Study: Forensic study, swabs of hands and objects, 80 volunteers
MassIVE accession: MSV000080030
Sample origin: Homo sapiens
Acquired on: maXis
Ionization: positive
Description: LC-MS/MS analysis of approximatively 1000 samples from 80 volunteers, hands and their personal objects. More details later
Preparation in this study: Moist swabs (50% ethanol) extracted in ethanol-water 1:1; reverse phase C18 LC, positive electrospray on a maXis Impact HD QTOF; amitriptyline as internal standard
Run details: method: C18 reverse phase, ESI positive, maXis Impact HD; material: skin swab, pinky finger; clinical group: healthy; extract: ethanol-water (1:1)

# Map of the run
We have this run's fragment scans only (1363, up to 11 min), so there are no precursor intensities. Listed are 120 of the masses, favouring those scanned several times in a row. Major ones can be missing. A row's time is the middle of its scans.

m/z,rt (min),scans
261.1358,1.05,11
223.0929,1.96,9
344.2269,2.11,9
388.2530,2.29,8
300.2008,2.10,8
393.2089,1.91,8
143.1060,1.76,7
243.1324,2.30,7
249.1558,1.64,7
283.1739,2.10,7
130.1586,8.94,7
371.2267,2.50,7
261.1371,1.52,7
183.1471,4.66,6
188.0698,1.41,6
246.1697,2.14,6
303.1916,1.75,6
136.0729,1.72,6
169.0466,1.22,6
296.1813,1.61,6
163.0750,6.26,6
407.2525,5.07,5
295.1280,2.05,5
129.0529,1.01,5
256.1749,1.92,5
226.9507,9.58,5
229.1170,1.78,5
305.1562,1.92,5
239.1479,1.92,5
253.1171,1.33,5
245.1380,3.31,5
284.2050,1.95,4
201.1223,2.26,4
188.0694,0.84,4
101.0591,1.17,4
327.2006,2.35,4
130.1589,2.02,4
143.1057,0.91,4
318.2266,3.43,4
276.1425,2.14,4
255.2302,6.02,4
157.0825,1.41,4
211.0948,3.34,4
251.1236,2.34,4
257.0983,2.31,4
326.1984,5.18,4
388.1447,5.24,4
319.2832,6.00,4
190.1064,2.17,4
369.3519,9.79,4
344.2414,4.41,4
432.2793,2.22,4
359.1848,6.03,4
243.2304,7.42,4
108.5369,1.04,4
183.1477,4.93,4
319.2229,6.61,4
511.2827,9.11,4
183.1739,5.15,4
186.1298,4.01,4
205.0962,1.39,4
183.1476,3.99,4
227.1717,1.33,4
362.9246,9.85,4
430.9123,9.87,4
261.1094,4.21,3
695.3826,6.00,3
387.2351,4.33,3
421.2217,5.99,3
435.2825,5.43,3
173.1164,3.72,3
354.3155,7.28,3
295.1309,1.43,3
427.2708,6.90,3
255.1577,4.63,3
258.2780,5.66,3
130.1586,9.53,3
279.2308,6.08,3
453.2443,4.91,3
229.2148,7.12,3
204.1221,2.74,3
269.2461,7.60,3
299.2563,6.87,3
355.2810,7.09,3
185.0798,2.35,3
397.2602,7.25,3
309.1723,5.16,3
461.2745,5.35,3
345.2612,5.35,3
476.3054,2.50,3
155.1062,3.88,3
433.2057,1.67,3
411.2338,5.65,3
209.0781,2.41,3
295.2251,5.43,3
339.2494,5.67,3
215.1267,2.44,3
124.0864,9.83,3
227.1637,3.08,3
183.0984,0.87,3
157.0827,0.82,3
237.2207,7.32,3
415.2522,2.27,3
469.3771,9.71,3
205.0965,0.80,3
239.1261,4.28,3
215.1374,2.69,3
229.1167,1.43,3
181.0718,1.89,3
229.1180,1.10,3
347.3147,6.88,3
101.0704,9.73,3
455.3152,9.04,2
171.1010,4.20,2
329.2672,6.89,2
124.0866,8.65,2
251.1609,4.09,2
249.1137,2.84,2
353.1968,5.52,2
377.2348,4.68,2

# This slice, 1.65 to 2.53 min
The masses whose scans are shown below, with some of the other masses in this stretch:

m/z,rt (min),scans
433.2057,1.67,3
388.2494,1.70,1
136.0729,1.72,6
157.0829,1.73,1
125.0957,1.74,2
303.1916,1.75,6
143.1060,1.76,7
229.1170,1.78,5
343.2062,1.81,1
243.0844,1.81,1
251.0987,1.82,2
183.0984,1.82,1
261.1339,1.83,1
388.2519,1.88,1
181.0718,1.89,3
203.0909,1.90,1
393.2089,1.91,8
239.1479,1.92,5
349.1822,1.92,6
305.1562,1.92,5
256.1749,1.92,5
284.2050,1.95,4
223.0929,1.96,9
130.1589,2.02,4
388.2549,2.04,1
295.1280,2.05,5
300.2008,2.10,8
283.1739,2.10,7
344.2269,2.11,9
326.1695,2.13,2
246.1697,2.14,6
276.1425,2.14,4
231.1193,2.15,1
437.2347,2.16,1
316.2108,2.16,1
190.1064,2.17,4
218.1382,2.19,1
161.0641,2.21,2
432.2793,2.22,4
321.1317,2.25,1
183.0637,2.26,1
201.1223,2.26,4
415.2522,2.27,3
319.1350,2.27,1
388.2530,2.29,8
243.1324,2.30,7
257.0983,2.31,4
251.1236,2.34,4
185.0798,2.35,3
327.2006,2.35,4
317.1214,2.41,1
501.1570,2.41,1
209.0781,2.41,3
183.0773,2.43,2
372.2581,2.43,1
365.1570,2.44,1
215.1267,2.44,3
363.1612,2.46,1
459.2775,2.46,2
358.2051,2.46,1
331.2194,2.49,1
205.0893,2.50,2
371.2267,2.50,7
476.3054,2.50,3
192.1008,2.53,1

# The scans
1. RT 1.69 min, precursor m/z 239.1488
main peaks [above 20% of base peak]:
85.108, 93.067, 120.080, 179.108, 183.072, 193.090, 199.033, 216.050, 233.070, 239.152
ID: Possibly a dimer of the ion at 120.080. By mass alone: 120.080 C8H10N+. Possible markers: 120.080 (phenylalanine immonium). No confident formula. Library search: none.

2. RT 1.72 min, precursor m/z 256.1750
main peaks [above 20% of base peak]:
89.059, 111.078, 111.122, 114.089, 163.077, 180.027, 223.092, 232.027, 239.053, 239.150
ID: Losses from the precursor: NH3 to 239.150. No confident formula. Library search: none.

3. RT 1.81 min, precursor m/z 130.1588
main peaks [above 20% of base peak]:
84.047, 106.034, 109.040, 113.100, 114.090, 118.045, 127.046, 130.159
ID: Best ion formula, uncertain: C8H20N+. Some main peaks are unassigned, so the spectrum may be mixed.

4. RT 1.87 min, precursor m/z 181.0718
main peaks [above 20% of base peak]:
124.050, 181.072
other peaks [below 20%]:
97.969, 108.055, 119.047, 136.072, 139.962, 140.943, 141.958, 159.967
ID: Best ion formula, uncertain: C7H9N4O2+.

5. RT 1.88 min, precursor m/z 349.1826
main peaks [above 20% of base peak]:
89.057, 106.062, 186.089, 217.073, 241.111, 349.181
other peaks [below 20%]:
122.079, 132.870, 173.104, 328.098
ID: Best ion formula, uncertain: C14H30NaO8+. Another ion of the same compound would help confirm this. Some main peaks are unassigned, so the spectrum may be mixed.

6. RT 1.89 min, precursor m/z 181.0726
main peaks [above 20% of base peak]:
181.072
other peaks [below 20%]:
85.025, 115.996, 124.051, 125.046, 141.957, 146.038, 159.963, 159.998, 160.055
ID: Best ion formula, uncertain: C7H9N4O2+. This scan alone may not settle the call.

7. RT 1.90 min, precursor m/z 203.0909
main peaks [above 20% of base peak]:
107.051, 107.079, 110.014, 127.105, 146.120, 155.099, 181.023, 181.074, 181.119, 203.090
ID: Best ion formula, uncertain: C9H15O5+. Some main peaks are unassigned, so the spectrum may be mixed.

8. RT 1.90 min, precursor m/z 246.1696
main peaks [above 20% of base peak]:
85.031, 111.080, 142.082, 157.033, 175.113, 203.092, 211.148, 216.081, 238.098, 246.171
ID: Best ion formula, uncertain: C12H24NO4+. Some main peaks are unassigned, so the spectrum may be mixed.

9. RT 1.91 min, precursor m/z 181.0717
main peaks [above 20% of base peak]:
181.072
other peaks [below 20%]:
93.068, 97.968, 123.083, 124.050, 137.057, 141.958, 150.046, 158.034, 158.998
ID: [M+H]+ of C7H8N4O2; best candidate, uncertain: Theophylline, Cn1c(=O)c2[nH]cnc2n(C)c1=O.

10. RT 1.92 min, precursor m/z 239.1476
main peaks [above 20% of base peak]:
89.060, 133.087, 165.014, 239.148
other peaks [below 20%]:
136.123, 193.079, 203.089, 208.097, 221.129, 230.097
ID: Best ion formula, uncertain: C10H23O6+. Some main peaks are unassigned, so the spectrum may be mixed.

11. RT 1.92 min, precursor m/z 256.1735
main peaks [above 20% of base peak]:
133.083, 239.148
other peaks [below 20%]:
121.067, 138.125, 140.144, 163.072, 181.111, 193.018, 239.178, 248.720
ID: Losses from the precursor: NH3 to 239.148. By mass alone: 140.144 C9H18N+. No confident formula. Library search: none.

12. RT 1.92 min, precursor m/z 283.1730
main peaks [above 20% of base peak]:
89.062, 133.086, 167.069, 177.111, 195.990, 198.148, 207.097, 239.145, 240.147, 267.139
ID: Best ion formula, uncertain: C12H27O7+. This scan alone may not settle the call. Some main peaks are unassigned, so the spectrum may be mixed.

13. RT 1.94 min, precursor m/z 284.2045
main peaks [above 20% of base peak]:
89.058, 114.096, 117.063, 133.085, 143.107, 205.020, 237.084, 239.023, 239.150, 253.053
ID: No confident formula. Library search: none.

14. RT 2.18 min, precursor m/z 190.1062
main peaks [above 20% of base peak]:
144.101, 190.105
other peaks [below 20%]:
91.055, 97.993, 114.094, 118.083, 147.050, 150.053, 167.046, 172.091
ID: Composition C8H16NO4+; not identified further. Likely class: Carboxylic acids and derivatives.
Peak formulas, by exact mass: 91.055 = C7H7+; 144.101 = C7H14NO2+ (loss of CH2O2); 190.105 = C8H16NO4+ precursor

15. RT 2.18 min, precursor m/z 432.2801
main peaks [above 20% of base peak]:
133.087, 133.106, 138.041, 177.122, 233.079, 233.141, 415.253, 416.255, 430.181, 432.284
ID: Best ion formula, uncertain: C18H42NO10+. The call may need more than this one scan.

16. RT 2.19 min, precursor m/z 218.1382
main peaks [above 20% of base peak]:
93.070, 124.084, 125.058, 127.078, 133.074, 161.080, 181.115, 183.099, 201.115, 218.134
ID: Best ion formula, uncertain: C10H20NO4+.

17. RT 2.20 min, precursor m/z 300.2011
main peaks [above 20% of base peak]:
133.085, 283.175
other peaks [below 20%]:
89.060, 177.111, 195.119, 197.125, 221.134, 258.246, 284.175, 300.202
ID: Best ion formula, uncertain: C12H30NO7+. Another ion of the same compound would help confirm this.
Peak formulas, by exact mass: 89.060 = C4H9O2+; 133.085 = C6H13O3+; 283.175 = C12H27O7+ (loss of NH3); 300.202 = C12H30NO7+ precursor

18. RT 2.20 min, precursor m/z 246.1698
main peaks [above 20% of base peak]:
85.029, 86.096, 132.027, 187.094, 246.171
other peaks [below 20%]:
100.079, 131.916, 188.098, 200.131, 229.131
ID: Best ion formula, uncertain: C12H24NO4+. This scan alone may not settle the call.

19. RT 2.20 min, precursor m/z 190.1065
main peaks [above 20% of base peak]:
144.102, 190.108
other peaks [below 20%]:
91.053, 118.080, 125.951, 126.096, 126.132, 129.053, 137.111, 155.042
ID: Composition C8H16NO4+; not identified further. Some main peaks are unassigned, so the spectrum may be mixed.

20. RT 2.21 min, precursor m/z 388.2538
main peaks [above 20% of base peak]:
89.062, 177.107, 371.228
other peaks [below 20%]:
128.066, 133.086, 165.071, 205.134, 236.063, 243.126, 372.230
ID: Best ion formula, uncertain: C16H38NO9+. The call may need more than this one scan. Some main peaks are unassigned, so the spectrum may be mixed.

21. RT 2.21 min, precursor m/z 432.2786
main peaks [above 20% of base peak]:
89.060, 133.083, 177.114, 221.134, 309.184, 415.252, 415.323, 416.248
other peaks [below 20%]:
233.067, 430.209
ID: Losses from the precursor: NH3 to 415.252. By mass alone: 89.060 C4H9O2+. Possible markers: 89.060 (polyethylene glycol unit). No confident formula. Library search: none.

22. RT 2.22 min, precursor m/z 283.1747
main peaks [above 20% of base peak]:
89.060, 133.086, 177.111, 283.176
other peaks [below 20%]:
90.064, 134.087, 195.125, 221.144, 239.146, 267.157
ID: [M+H]+ of C12H26O7; best candidate, uncertain: Hexaethylene glycol, OCCOCCOCCOCCOCCOCCO. This scan alone may not settle the call.
Peak formulas, by exact mass: 89.060 = C4H9O2+ (loss of C8H18O5); 133.086 = C6H13O3+ (loss of C6H14O4); 177.111 = C8H17O4+ (loss of C4H10O3); 283.176 = C12H27O7+ precursor
Possible structures for C12H26O7 [M+H]+ (probability): Hexaethylene glycol, OCCOCCOCCOCCOCCOCCO, p=52%; none of these, p=48%

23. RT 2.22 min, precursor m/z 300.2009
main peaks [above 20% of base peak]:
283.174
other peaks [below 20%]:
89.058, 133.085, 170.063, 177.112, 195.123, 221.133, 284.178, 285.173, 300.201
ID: Comes out with scan 22, and the two masses fit one molecule, C12H26O7, as [M+H]+ there and [M+NH4]+ here. The ion is then C12H30NO7+.
Peak formulas, by exact mass: 89.058 = C4H9O2+; 133.085 = C6H13O3+; 195.123 = C8H19O5+ (loss of C4H11NO2); 283.174 = C12H27O7+ (loss of NH3); 300.201 = C12H30NO7+ precursor

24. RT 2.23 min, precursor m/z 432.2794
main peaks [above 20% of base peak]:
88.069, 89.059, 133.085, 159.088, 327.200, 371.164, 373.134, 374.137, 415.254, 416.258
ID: Losses from the precursor: NH3 to 415.254. By mass alone: 89.059 C4H9O2+. Possible markers: 89.059 (polyethylene glycol unit). No confident formula. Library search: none.

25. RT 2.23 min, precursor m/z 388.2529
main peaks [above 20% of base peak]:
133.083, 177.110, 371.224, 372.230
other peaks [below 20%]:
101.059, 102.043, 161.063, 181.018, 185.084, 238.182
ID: Likely Octaethylene glycol, OCCOCCOCCOCCOCCOCCOCCOCCO (C16H34O9, [M+NH4]+). Some main peaks are unassigned, so the spectrum may be mixed.

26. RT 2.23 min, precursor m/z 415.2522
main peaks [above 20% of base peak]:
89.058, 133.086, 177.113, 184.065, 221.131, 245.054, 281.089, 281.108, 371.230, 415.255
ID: Composition C18H39O10+; not identified further. This scan alone may not settle the call. Some main peaks are unassigned, so the spectrum may be mixed.

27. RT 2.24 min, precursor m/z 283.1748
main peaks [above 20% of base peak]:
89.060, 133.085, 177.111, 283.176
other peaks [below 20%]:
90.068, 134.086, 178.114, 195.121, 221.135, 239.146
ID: [M+H]+ of C12H26O7; best candidate, uncertain: Hexaethylene glycol, OCCOCCOCCOCCOCCOCCO. This scan alone may not settle the call.
Peak formulas, by exact mass: 89.060 = C4H9O2+ (loss of C8H18O5); 133.085 = C6H13O3+ (loss of C6H14O4); 177.111 = C8H17O4+ (loss of C4H10O3); 283.176 = C12H27O7+ precursor
Possible structures for C12H26O7 [M+H]+ (probability): Hexaethylene glycol, OCCOCCOCCOCCOCCOCCO, p=52%; none of these, p=48%

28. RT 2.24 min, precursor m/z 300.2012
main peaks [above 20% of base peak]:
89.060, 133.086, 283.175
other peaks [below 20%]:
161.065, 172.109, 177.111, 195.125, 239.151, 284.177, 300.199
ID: Elutes with scan 22, and together they fit one molecule, C12H26O7, as [M+H]+ there and [M+NH4]+ here. Best structure, with high confidence: Hexaethylene glycol, OCCOCCOCCOCCOCCOCCO (C12H26O7, [M+NH4]+). Likely class: Organooxygen compounds.
Peak formulas, by exact mass: 89.060 = C4H9O2+ (*CCOCCO); 133.086 = C6H13O3+ (*CCOCCOCCO); 283.175 = C12H27O7+ (loss of NH3); 300.199 = C12H30NO7+ precursor
Possible structures for C12H26O7 [M+NH4]+ (probability): Hexaethylene glycol, OCCOCCOCCOCCOCCOCCO, p=91%; none of these, p=9%

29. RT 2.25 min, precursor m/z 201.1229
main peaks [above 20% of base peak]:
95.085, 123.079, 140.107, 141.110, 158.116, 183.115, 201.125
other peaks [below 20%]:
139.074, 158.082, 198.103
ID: Likely formula C9H16N2O3 ([M+H]+, ion C9H17N2O3+).

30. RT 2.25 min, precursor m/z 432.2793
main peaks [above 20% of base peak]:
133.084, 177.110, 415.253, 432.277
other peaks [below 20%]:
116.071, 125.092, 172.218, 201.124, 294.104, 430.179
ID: Best ion formula, uncertain: C18H42NO10+. Another ion of the same compound would help confirm this.

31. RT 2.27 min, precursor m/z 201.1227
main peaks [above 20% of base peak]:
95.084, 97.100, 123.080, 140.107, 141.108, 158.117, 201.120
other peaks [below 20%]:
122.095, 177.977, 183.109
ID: Likely formula C9H16N2O3 ([M+H]+, ion C9H17N2O3+).
Peak formulas, by exact mass: 95.084 = C7H11+ (loss of C2H6N2O3); 123.080 = C8H11O+ (loss of CH6N2O2); 140.107 = C8H14NO+ (loss of CH3NO2); 158.117 = C8H16NO2+ (loss of HNCO)

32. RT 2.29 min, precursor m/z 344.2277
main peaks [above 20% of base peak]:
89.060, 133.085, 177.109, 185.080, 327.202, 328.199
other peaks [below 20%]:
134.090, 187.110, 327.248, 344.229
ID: Likely heptaethylene glycol, OCCOCCOCCOCCOCCOCCOCCO (C14H30O8, [M+NH4]+). This scan alone may not settle the call.
Peak formulas, by exact mass: 89.060 = C4H9O2+ (*CCOCCO); 133.085 = C6H13O3+ (*CCOCCOCCO); 185.080 = C9H13O4+; 187.110 = C13H15O+; 327.202 = C14H31O8+ (loss of NH3); 344.229 = C14H34NO8+ precursor
Possible structures for C14H30O8 [M+NH4]+ (probability): heptaethylene glycol, OCCOCCOCCOCCOCCOCCOCCO, p=80%; none of these, p=20%

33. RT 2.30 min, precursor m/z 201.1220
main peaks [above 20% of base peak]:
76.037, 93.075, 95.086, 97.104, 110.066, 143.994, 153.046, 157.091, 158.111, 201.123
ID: Composition C9H17N2O3+; not identified further. This scan alone may not settle the call. Some main peaks are unassigned, so the spectrum may be mixed.

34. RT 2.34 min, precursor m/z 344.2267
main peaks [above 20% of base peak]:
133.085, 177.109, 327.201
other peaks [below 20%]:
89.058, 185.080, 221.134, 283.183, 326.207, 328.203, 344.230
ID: Likely heptaethylene glycol, OCCOCCOCCOCCOCCOCCOCCO (C14H30O8, [M+NH4]+). This scan alone may not settle the call.
Peak formulas, by exact mass: 89.058 = C4H9O2+ (*CCOCCO); 133.085 = C6H13O3+ (*CCOCCOCCO); 185.080 = C9H13O4+; 327.201 = C14H31O8+ (loss of NH3); 344.230 = C14H34NO8+ precursor
Possible structures for C14H30O8 [M+NH4]+ (probability): heptaethylene glycol, OCCOCCOCCOCCOCCOCCOCCO, p=80%; none of these, p=20%

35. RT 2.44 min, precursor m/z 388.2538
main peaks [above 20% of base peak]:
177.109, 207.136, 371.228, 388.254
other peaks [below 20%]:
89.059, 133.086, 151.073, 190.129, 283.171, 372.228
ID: Likely Octaethylene glycol, OCCOCCOCCOCCOCCOCCOCCOCCO (C16H34O9, [M+NH4]+). This scan alone may not settle the call.
Peak formulas, by exact mass: 89.059 = C4H9O2+ (*CCOCCO); 133.086 = C6H13O3+ (*CCOCCOCCO); 207.136 = C13H19O2+; 371.228 = C16H35O9+ (loss of NH3); 388.254 = C16H38NO9+ precursor
Possible structures for C16H34O9 [M+NH4]+ (probability): Octaethylene glycol, OCCOCCOCCOCCOCCOCCOCCOCCO, p=71%; none of these, p=29%

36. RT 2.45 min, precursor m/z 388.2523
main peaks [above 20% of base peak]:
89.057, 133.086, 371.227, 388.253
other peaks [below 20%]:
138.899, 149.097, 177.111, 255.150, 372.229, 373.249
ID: Likely Octaethylene glycol, OCCOCCOCCOCCOCCOCCOCCOCCO (C16H34O9, [M+NH4]+).
Peak formulas, by exact mass: 133.086 = C6H13O3+ (*CCOCCOCCO); 149.097 = C10H13O+; 177.111 = C8H17O4+ (*CCOCCOCCOCCO); 371.227 = C16H35O9+ (loss of NH3); 388.253 = C16H38NO9+ precursor
Possible structures for C16H34O9 [M+NH4]+ (probability): Octaethylene glycol, OCCOCCOCCOCCOCCOCCOCCOCCO, p=85%; none of these, p=15%

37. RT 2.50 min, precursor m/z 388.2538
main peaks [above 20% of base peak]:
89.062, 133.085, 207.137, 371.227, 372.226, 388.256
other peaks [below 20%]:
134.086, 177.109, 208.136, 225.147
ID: Best ion formula, uncertain: C16H38NO9+. Another ion of the same compound would help confirm this.
Peak formulas, by exact mass: 133.085 = C6H13O3+; 207.137 = C13H19O2+; 225.147 = C13H21O3+; 371.227 = C16H35O9+ (loss of NH3); 388.256 = C16H38NO9+ precursor

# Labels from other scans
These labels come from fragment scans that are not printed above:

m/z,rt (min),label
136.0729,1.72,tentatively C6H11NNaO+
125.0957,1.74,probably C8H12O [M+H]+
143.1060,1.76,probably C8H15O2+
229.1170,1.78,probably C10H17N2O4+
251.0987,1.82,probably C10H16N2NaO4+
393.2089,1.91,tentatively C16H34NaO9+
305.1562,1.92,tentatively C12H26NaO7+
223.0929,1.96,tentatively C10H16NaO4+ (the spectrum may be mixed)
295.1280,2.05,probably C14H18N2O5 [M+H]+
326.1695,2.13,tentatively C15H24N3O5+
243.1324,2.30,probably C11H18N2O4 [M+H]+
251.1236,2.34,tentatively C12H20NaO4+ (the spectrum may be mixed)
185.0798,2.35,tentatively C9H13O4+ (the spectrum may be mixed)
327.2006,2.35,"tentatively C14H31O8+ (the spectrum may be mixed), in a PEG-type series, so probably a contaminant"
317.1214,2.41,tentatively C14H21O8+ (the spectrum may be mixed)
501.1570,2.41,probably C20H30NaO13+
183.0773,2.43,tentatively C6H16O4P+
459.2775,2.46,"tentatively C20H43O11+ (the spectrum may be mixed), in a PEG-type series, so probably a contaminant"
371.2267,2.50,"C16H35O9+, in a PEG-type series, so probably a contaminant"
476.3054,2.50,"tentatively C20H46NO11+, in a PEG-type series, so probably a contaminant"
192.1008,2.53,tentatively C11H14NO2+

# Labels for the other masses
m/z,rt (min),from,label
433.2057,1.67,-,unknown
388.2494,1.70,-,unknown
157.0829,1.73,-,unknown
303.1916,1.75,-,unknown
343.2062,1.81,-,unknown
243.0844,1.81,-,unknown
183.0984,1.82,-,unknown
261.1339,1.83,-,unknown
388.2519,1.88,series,"probably a PEG-type polymer or detergent, in a series 44.026 Da apart in neutral mass"
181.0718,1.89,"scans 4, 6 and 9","tentatively Theophylline, C7H8N4O2 [M+H]+"
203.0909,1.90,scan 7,tentatively C9H15O5+ (the spectrum may be mixed)
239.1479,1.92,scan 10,"tentatively C10H23O6+ (the spectrum may be mixed), in a PEG-type series, so probably a contaminant"
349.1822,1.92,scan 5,tentatively C14H30NaO8+ (the spectrum may be mixed)
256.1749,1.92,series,"probably a PEG-type polymer or detergent, in a series 44.026 Da apart in neutral mass"
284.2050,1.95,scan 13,unknown
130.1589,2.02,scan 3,tentatively C8H20N+ (the spectrum may be mixed)
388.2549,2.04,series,"probably a PEG-type polymer or detergent, in a series 44.026 Da apart in neutral mass"
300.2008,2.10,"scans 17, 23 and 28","Hexaethylene glycol, C12H26O7 [M+NH4]+, usually a lab contaminant"
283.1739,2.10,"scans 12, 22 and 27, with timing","probably [M+H]+ of the molecule that gives 300.2008 (Hexaethylene glycol), usually a lab contaminant"
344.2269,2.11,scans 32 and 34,"likely heptaethylene glycol, C14H30O8 [M+NH4]+, usually a lab contaminant"
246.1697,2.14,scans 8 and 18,tentatively C12H24NO4+ (the spectrum may be mixed)
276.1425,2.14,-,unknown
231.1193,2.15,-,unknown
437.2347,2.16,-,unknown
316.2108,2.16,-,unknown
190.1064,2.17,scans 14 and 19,C8H16NO4+
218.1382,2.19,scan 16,tentatively C10H20NO4+
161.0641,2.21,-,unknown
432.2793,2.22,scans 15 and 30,"tentatively C18H42NO10+, in a PEG-type series, so probably a contaminant"
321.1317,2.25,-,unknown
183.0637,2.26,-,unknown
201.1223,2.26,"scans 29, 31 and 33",probably C9H16N2O3 [M+H]+
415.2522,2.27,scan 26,"probably C18H39O10+ (the spectrum may be mixed), in a PEG-type series, so probably a contaminant"
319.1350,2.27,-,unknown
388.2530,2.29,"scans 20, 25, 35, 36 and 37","likely Octaethylene glycol, C16H34O9 [M+NH4]+ (the spectrum may be mixed), usually a lab contaminant"
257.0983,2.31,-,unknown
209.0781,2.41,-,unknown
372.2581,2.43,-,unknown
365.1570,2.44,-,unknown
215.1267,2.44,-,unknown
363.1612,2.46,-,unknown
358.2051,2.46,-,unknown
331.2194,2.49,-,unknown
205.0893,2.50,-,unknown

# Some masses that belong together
- At 2.10 min, 2 masses probably come from one molecule, Hexaethylene glycol (C12H26O7), usually a lab contaminant: 300.2008 [M+NH4]+ and 283.1739 [M+H]+.